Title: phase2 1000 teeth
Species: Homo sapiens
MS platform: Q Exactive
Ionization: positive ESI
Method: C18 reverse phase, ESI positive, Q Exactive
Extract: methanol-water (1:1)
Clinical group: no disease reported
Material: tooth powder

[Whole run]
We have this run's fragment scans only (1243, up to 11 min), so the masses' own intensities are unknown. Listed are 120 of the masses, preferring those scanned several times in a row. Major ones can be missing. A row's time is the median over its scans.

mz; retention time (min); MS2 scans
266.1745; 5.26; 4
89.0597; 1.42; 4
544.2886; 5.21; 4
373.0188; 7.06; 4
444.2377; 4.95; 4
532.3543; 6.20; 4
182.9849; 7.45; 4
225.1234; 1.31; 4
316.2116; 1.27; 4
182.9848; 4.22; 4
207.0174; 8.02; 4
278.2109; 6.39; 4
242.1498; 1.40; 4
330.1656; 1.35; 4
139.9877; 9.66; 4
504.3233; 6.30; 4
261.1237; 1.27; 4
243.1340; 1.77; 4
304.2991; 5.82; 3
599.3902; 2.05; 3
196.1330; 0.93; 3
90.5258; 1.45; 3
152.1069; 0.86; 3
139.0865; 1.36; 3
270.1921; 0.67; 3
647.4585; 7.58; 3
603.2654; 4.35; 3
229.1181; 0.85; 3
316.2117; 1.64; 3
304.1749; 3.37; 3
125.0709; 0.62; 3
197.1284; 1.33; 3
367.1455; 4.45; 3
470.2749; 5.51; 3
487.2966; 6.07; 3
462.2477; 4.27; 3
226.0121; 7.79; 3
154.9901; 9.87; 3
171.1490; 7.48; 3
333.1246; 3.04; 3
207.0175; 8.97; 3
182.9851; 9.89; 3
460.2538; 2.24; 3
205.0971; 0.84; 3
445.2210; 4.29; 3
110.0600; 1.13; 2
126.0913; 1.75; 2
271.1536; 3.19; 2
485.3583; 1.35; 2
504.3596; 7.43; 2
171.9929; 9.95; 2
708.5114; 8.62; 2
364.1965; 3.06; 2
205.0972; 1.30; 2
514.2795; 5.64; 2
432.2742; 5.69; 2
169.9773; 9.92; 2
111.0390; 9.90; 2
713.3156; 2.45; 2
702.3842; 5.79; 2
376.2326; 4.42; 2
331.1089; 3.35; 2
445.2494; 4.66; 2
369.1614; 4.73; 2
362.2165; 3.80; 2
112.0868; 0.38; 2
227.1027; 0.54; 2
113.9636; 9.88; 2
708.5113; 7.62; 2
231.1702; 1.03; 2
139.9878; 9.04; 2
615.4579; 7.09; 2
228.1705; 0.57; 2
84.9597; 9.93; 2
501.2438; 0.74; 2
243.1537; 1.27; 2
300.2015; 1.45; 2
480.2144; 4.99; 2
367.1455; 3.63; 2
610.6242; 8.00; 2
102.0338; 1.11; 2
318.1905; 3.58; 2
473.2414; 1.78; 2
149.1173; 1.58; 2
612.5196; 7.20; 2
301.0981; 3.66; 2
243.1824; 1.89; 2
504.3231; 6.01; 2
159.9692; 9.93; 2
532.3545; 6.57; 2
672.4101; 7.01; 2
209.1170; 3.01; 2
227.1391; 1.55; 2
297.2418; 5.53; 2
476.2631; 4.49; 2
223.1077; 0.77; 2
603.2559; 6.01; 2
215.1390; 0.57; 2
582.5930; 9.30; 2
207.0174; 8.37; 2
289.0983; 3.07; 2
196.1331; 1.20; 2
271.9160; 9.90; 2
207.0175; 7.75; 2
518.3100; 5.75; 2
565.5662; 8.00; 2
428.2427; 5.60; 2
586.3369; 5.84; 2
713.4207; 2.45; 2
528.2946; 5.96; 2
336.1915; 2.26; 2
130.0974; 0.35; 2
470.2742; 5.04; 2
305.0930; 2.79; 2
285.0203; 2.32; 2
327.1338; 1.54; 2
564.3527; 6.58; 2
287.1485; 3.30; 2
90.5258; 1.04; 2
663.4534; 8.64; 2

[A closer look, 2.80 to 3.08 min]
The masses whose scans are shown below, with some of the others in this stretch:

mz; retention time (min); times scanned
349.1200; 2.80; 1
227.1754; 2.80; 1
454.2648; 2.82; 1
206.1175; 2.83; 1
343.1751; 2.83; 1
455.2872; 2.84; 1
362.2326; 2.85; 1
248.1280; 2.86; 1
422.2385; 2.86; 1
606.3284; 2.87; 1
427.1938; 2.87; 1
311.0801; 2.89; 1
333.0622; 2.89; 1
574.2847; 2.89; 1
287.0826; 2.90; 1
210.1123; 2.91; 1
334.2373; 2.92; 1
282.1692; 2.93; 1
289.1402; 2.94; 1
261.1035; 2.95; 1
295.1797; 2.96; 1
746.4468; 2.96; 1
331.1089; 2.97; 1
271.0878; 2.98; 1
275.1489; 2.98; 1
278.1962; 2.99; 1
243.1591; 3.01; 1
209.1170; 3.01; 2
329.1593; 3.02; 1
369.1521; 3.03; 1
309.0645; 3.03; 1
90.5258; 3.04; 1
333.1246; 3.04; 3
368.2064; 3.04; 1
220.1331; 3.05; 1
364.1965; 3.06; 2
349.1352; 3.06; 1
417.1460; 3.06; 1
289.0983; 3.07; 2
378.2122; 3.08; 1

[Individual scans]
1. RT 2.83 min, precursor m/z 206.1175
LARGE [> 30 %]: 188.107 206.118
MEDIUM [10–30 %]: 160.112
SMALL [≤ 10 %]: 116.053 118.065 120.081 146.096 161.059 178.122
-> C12H16NO2+; most likely C12H15NO2 as [M+H]+. No structure assigned.
Peaks:
206.118 = C12H16NO2+ precursor
188.107 = C12H14NO+ (H2O lost)
178.122 = C11H16NO+ (CO lost)
161.059 = C10H9O2+ (C2H7N lost)
160.112 = C11H14N+ (CH2O2 lost)
146.096 = C10H12N+ (C2H4O2 lost)
120.081 = C8H10N+ (C4H6O2 lost)
118.065 = C8H8N+ (C4H8O2 lost)

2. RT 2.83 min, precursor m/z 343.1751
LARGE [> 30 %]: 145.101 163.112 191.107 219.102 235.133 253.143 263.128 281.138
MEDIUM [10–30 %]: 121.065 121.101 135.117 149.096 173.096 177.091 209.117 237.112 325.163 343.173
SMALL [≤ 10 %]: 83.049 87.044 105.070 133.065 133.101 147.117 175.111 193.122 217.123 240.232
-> Composition C17H27O7+; not identified further.
Peaks:
343.173 = C17H27O7+ precursor
325.163 = C17H25O6+ (H2O lost)
281.138 = C15H21O5+ (C2H6O2 lost)
263.128 = C15H19O4+
253.143 = C14H21O4+ (C3H6O3 lost)
237.112 = C13H17O4+
235.133 = C14H19O3+
217.123 = C14H17O2+
209.117 = C12H17O3+
193.122 = C12H17O2+
191.107 = C12H15O2+
177.091 = C11H13O2+
175.111 = C12H15O+
173.096 = C12H13O+
163.112 = C11H15O+
149.096 = C10H13O+
147.117 = C11H15+
145.101 = C11H13+
135.117 = C10H15+
133.101 = C10H13+
133.065 = C9H9O+
121.101 = C9H13+
121.065 = C8H9O+
105.070 = C8H9+
87.044 = C4H7O2+
83.049 = C5H7O+

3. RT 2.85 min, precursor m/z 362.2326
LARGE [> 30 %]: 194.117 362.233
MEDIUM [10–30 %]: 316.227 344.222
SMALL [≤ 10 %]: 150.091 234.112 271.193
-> C21H32NO4+; most likely C21H31NO4 as [M+H]+. No structure assigned.
Peaks:
362.233 = C21H32NO4+ precursor
344.222 = C21H30NO3+ (H2O lost)
316.227 = C20H30NO2+ (CH2O2 lost)
271.193 = C18H25NO+•
234.112 = C13H16NO3+
194.117 = C11H16NO2+
150.091 = C9H12NO+

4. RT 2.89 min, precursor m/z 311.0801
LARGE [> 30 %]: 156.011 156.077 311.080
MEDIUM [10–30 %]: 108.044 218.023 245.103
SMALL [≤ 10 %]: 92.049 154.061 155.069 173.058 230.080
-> [M+H]+ of Sulfadimethoxine (C12H14N4O4S); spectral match. COc1cc(NS(=O)(=O)c2ccc(N)cc2)nc(OC)n1.
Peaks:
311.080 = C12H15N4O4S+ precursor
245.103 = C12H13N4O2+ (H2O2S lost)
218.023 = C6H8N3O4S+ (*S(=O)(=O)Nc1cc(OC)nc(OC)n1)
156.077 = C6H10N3O2+ (*Nc1cc(OC)nc(OC)n1)
156.011 = C6H6NO2S+ (*S(=O)(=O)c1ccc(N)cc1)
154.061 = C6H8N3O2+ (*Nc1cc(OC)nc(OC)n1)
108.044 = C6H6NO+
92.049 = C6H6N+ (*c1ccc(N)cc1)

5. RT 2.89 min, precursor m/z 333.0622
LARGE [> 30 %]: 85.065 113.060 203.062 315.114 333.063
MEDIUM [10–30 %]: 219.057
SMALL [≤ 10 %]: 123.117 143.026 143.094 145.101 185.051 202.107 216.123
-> Comes out with scan 4, and together they fit one molecule, C12H14N4O4S, as [M+H]+ there and [M+Na]+ here. [M+Na]+ of C12H14N4O4S, probably Sulfadimethoxine, COc1cc(NS(=O)(=O)c2ccc(N)cc2)nc(OC)n1. Likely class: Benzene and substituted derivatives. Another ion of the same compound would help confirm this.
Peaks:
333.063 = C12H14N4NaO4S+ precursor
219.057 = C9H12N2NaOS+
203.062 = C9H12N2NaS+
143.026 = C3H8N2NaOS+
113.060 = C6H9O2+
85.065 = C5H9O+

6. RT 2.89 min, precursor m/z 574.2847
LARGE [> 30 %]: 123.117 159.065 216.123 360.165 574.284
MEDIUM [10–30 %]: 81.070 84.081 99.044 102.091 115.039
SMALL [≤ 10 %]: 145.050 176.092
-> Best ion formula, uncertain: C27H44NO12+.
Peaks:
574.284 = C27H44NO12+ precursor
360.165 = C16H26NO8+
216.123 = C10H18NO4+
176.092 = C7H14NO4+
159.065 = C7H11O4+
145.050 = C6H9O4+
123.117 = C9H15+
115.039 = C5H7O3+
102.091 = C5H12NO+
99.044 = C5H7O2+
84.081 = C5H10N+
81.070 = C6H9+

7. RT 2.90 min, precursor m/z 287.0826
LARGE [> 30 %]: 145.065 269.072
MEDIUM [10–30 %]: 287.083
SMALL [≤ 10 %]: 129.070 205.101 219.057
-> Tentative formulas, best first: C15H12FN2O3+ 0.76; C16H16O3P+ 0.21. Top candidate: [M+H]+ of C15H11FN2O3. Under C15H12FN2O3+: assigned ions: 269.072 C15H10FN2O2+, 219.057 C11H8FN2O2+, 145.065 C10H9O+, 129.070 C10H9+. Neutral losses: H2O to 269.072.

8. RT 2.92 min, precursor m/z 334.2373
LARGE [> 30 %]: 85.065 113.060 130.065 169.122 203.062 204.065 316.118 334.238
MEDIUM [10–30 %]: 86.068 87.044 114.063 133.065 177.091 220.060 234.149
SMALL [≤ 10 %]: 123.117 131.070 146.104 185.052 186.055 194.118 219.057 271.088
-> Composition C20H32NO3+; not identified further. A better scan would help confirm this.

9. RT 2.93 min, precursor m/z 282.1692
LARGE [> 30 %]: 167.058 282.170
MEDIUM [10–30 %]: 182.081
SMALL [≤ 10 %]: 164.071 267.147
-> C15H24NO4+; most likely C15H23NO4 as [M+H]+. No structure assigned.
Peaks:
282.170 = C15H24NO4+ precursor
267.147 = C14H21NO4+•
182.081 = C9H12NO3+
167.058 = C8H9NO3+•
164.071 = C9H10NO2+
Structure candidates for C15H23NO4 [M+H]+, most likely first:
CN(C)c1ccc(C(=O)OCCCCCCO)cc1O (in silico) 10%
none of these 90%

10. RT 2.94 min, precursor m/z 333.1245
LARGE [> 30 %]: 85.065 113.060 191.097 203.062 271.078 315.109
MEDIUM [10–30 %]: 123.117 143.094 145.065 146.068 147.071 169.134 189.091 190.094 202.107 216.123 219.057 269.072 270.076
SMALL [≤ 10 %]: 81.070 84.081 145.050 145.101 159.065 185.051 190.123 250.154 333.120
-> Best ion formula, uncertain: C18H22O4P+. A better scan would help confirm this.

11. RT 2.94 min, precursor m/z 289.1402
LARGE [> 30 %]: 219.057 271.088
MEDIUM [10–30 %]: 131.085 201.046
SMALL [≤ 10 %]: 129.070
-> Best ion formula, uncertain: C15H22NaO4+. Another ion of the same compound would help confirm this. Much of the strong signal is not assigned to this ion.

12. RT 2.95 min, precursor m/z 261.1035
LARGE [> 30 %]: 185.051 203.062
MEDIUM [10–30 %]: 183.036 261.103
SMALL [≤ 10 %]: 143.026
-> C15H18O2P+; most likely C15H17O2P as [M+H]+. No structure assigned.
Peaks:
261.103 = C15H18O2P+ precursor
143.026 = C6H8O2P+
Structure candidates for C15H17O2P [M+H]+, most likely first:
2-(diphenylphosphoryl)-2-propanol, CC(C)(O)P(=O)(c1ccccc1)c1ccccc1 6%
1-diphenylphosphorylpropan-1-ol, CCC(O)P(=O)(c1ccccc1)c1ccccc1 4%
none of these 90%

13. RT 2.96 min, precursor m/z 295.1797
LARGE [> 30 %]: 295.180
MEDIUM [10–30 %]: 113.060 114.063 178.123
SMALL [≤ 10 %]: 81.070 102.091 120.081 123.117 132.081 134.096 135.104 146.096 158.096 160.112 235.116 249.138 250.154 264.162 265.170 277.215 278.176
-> Small ions: 160.112 C11H14N+, 158.096 C11H12N+, 146.096 C10H12N+, 134.096 C9H12N+, 132.081 C9H10N+, 123.117 C9H15+, 120.081 C8H10N+. Commonly read as 120.081 (phenylalanine immonium), though other structures fit.

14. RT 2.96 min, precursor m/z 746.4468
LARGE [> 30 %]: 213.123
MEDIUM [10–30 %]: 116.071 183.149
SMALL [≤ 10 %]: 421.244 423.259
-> Best ion formula, uncertain: C37H60N7O9+.
Peaks:
213.123 = C10H17N2O3+
183.149 = C10H19N2O+
116.071 = C5H10NO2+

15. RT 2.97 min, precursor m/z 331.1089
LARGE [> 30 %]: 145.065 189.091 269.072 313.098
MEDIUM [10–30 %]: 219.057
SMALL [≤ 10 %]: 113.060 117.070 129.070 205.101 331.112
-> Best ion formula, uncertain: C17H16FN2O4+. A better scan would help confirm this.
Peaks:
331.112 = C17H16FN2O4+ precursor
313.098 = C17H14FN2O3+ (H2O lost)
269.072 = C15H10FN2O2+ (C2H6O2 lost)
219.057 = C11H8FN2O2+
189.091 = C12H13O2+
145.065 = C10H9O+
129.070 = C10H9+
117.070 = C9H9+
113.060 = C6H9O2+

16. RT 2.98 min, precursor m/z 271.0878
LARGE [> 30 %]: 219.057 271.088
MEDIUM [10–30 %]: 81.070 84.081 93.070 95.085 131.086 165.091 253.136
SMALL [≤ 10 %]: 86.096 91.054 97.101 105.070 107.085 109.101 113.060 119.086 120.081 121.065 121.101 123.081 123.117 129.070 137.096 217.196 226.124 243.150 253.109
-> Small ions: 131.086 C10H11+, 129.070 C10H9+, 120.081 C8H10N+, 119.086 C9H11+, 107.085 C8H11+, 105.070 C8H9+, 93.070 C7H9+, 91.054 C7H7+, 86.096 C5H12N+, 84.081 C5H10N+, 81.070 C6H9+. Commonly read as 84.081 (lysine or pipecolate immonium), though other structures fit.

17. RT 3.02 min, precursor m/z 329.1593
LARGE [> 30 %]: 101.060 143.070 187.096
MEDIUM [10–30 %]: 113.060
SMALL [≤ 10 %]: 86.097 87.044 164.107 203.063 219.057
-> Composition C16H25O7+; not identified further. Another ion of the same compound would help confirm this.
Peaks:
187.096 = C9H15O4+
143.070 = C7H11O3+
113.060 = C6H9O2+
101.060 = C5H9O2+
87.044 = C4H7O2+

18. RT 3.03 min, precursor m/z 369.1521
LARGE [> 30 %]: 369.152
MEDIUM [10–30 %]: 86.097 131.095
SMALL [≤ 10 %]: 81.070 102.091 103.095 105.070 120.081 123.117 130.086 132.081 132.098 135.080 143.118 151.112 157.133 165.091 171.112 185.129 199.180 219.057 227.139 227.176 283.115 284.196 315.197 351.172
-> Small ions: 132.081 C9H10N+, 130.086 C6H12NO2+, 120.081 C8H10N+, 102.091 C5H12NO+, 86.097 C5H12N+. Commonly read as 86.097 (leucine or isoleucine immonium), though other structures fit.

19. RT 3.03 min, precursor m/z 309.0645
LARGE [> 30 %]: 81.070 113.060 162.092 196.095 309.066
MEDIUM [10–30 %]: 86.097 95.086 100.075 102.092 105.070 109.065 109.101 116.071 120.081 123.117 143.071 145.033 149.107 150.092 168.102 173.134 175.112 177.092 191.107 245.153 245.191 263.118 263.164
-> Tentative formulas, best first: C12H13N4O4S+ 0.29. Small ions: 150.092 C9H12NO+, 149.107 C9H13N2+, 143.071 C7H11O3+, 123.117 C9H15+, 120.081 C8H10N+, 116.071 C5H10NO2+, 109.101 C8H13+, 109.065 C7H9O+, 105.070 C8H9+, 102.092 C5H12NO+, 95.086 C7H11+, 86.097 C5H12N+, 81.070 C6H9+. Commonly read as 120.081 (phenylalanine immonium), 86.097 (leucine or isoleucine immonium), though other structures fit.

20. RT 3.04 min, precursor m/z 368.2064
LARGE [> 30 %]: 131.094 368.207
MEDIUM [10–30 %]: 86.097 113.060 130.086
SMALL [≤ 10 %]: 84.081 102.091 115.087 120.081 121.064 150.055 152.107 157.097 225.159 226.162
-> Best ion formula, uncertain: C19H30NO6+. A better scan would help confirm this.
Peaks:
368.207 = C19H30NO6+ precursor
152.107 = C9H14NO+
150.055 = C8H8NO2+
130.086 = C6H12NO2+
121.064 = C8H9O+
120.081 = C8H10N+
113.060 = C6H9O2+
102.091 = C5H12NO+
86.097 = C5H12N+
84.081 = C5H10N+

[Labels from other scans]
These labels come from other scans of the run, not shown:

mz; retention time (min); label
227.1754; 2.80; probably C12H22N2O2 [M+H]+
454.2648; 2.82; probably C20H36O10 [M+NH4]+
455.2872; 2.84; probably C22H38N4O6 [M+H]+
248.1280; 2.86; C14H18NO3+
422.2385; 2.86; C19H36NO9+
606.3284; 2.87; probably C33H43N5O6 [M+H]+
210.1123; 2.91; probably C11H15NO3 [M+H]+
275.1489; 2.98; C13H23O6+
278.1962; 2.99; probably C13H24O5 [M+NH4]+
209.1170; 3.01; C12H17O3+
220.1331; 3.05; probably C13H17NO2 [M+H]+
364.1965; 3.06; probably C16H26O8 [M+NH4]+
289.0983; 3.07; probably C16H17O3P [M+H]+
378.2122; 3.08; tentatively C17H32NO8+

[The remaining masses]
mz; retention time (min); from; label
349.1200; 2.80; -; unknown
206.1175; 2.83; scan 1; probably C12H15NO2 [M+H]+
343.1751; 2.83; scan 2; C17H27O7+
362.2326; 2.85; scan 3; probably C21H31NO4 [M+H]+
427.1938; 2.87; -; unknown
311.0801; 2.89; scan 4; putatively Sulfadimethoxine, C12H14N4O4S [M+H]+, often an added standard
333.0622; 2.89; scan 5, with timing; probably [M+Na]+ of the molecule that gives 311.0801 (putatively Sulfadimethoxine), often an added standard
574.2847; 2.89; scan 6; tentatively C27H44NO12+
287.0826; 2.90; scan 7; unknown
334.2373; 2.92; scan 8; probably C20H32NO3+
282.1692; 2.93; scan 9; probably C15H23NO4 [M+H]+
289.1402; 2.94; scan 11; tentatively C15H22NaO4+ (the spectrum may be mixed)
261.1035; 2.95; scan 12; probably C15H17O2P [M+H]+
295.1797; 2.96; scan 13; unknown
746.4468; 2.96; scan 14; tentatively C37H60N7O9+
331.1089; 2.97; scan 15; tentatively C17H16FN2O4+
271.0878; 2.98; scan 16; unknown
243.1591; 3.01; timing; probably [M+H-H2O]+ of the molecule that gives 278.1962 (C13H24O5)
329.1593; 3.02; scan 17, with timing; probably [M+H-H2O]+ of the molecule that gives 364.1965 (C16H26O8)
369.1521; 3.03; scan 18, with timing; probably [M+Na]+ of the molecule that gives 364.1965 (C16H26O8)
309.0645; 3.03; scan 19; unknown
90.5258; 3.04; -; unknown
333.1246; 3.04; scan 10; tentatively C18H22O4P+
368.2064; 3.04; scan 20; tentatively C19H30NO6+
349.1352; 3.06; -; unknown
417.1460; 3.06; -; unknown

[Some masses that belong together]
- At 2.89 min, 2 masses probably come from one molecule, putatively Sulfadimethoxine (C12H14N4O4S), often an added standard: 311.0801 [M+H]+ and 333.0622 [M+Na]+.
- At 2.99 min, 2 masses probably come from one molecule, C13H24O5: 278.1962 [M+NH4]+ and 243.1591 [M+H-H2O]+.
- At 3.06 min, 3 masses probably come from one molecule, C16H26O8: 364.1965 [M+NH4]+, 369.1521 [M+Na]+ and 329.1593 [M+H-H2O]+.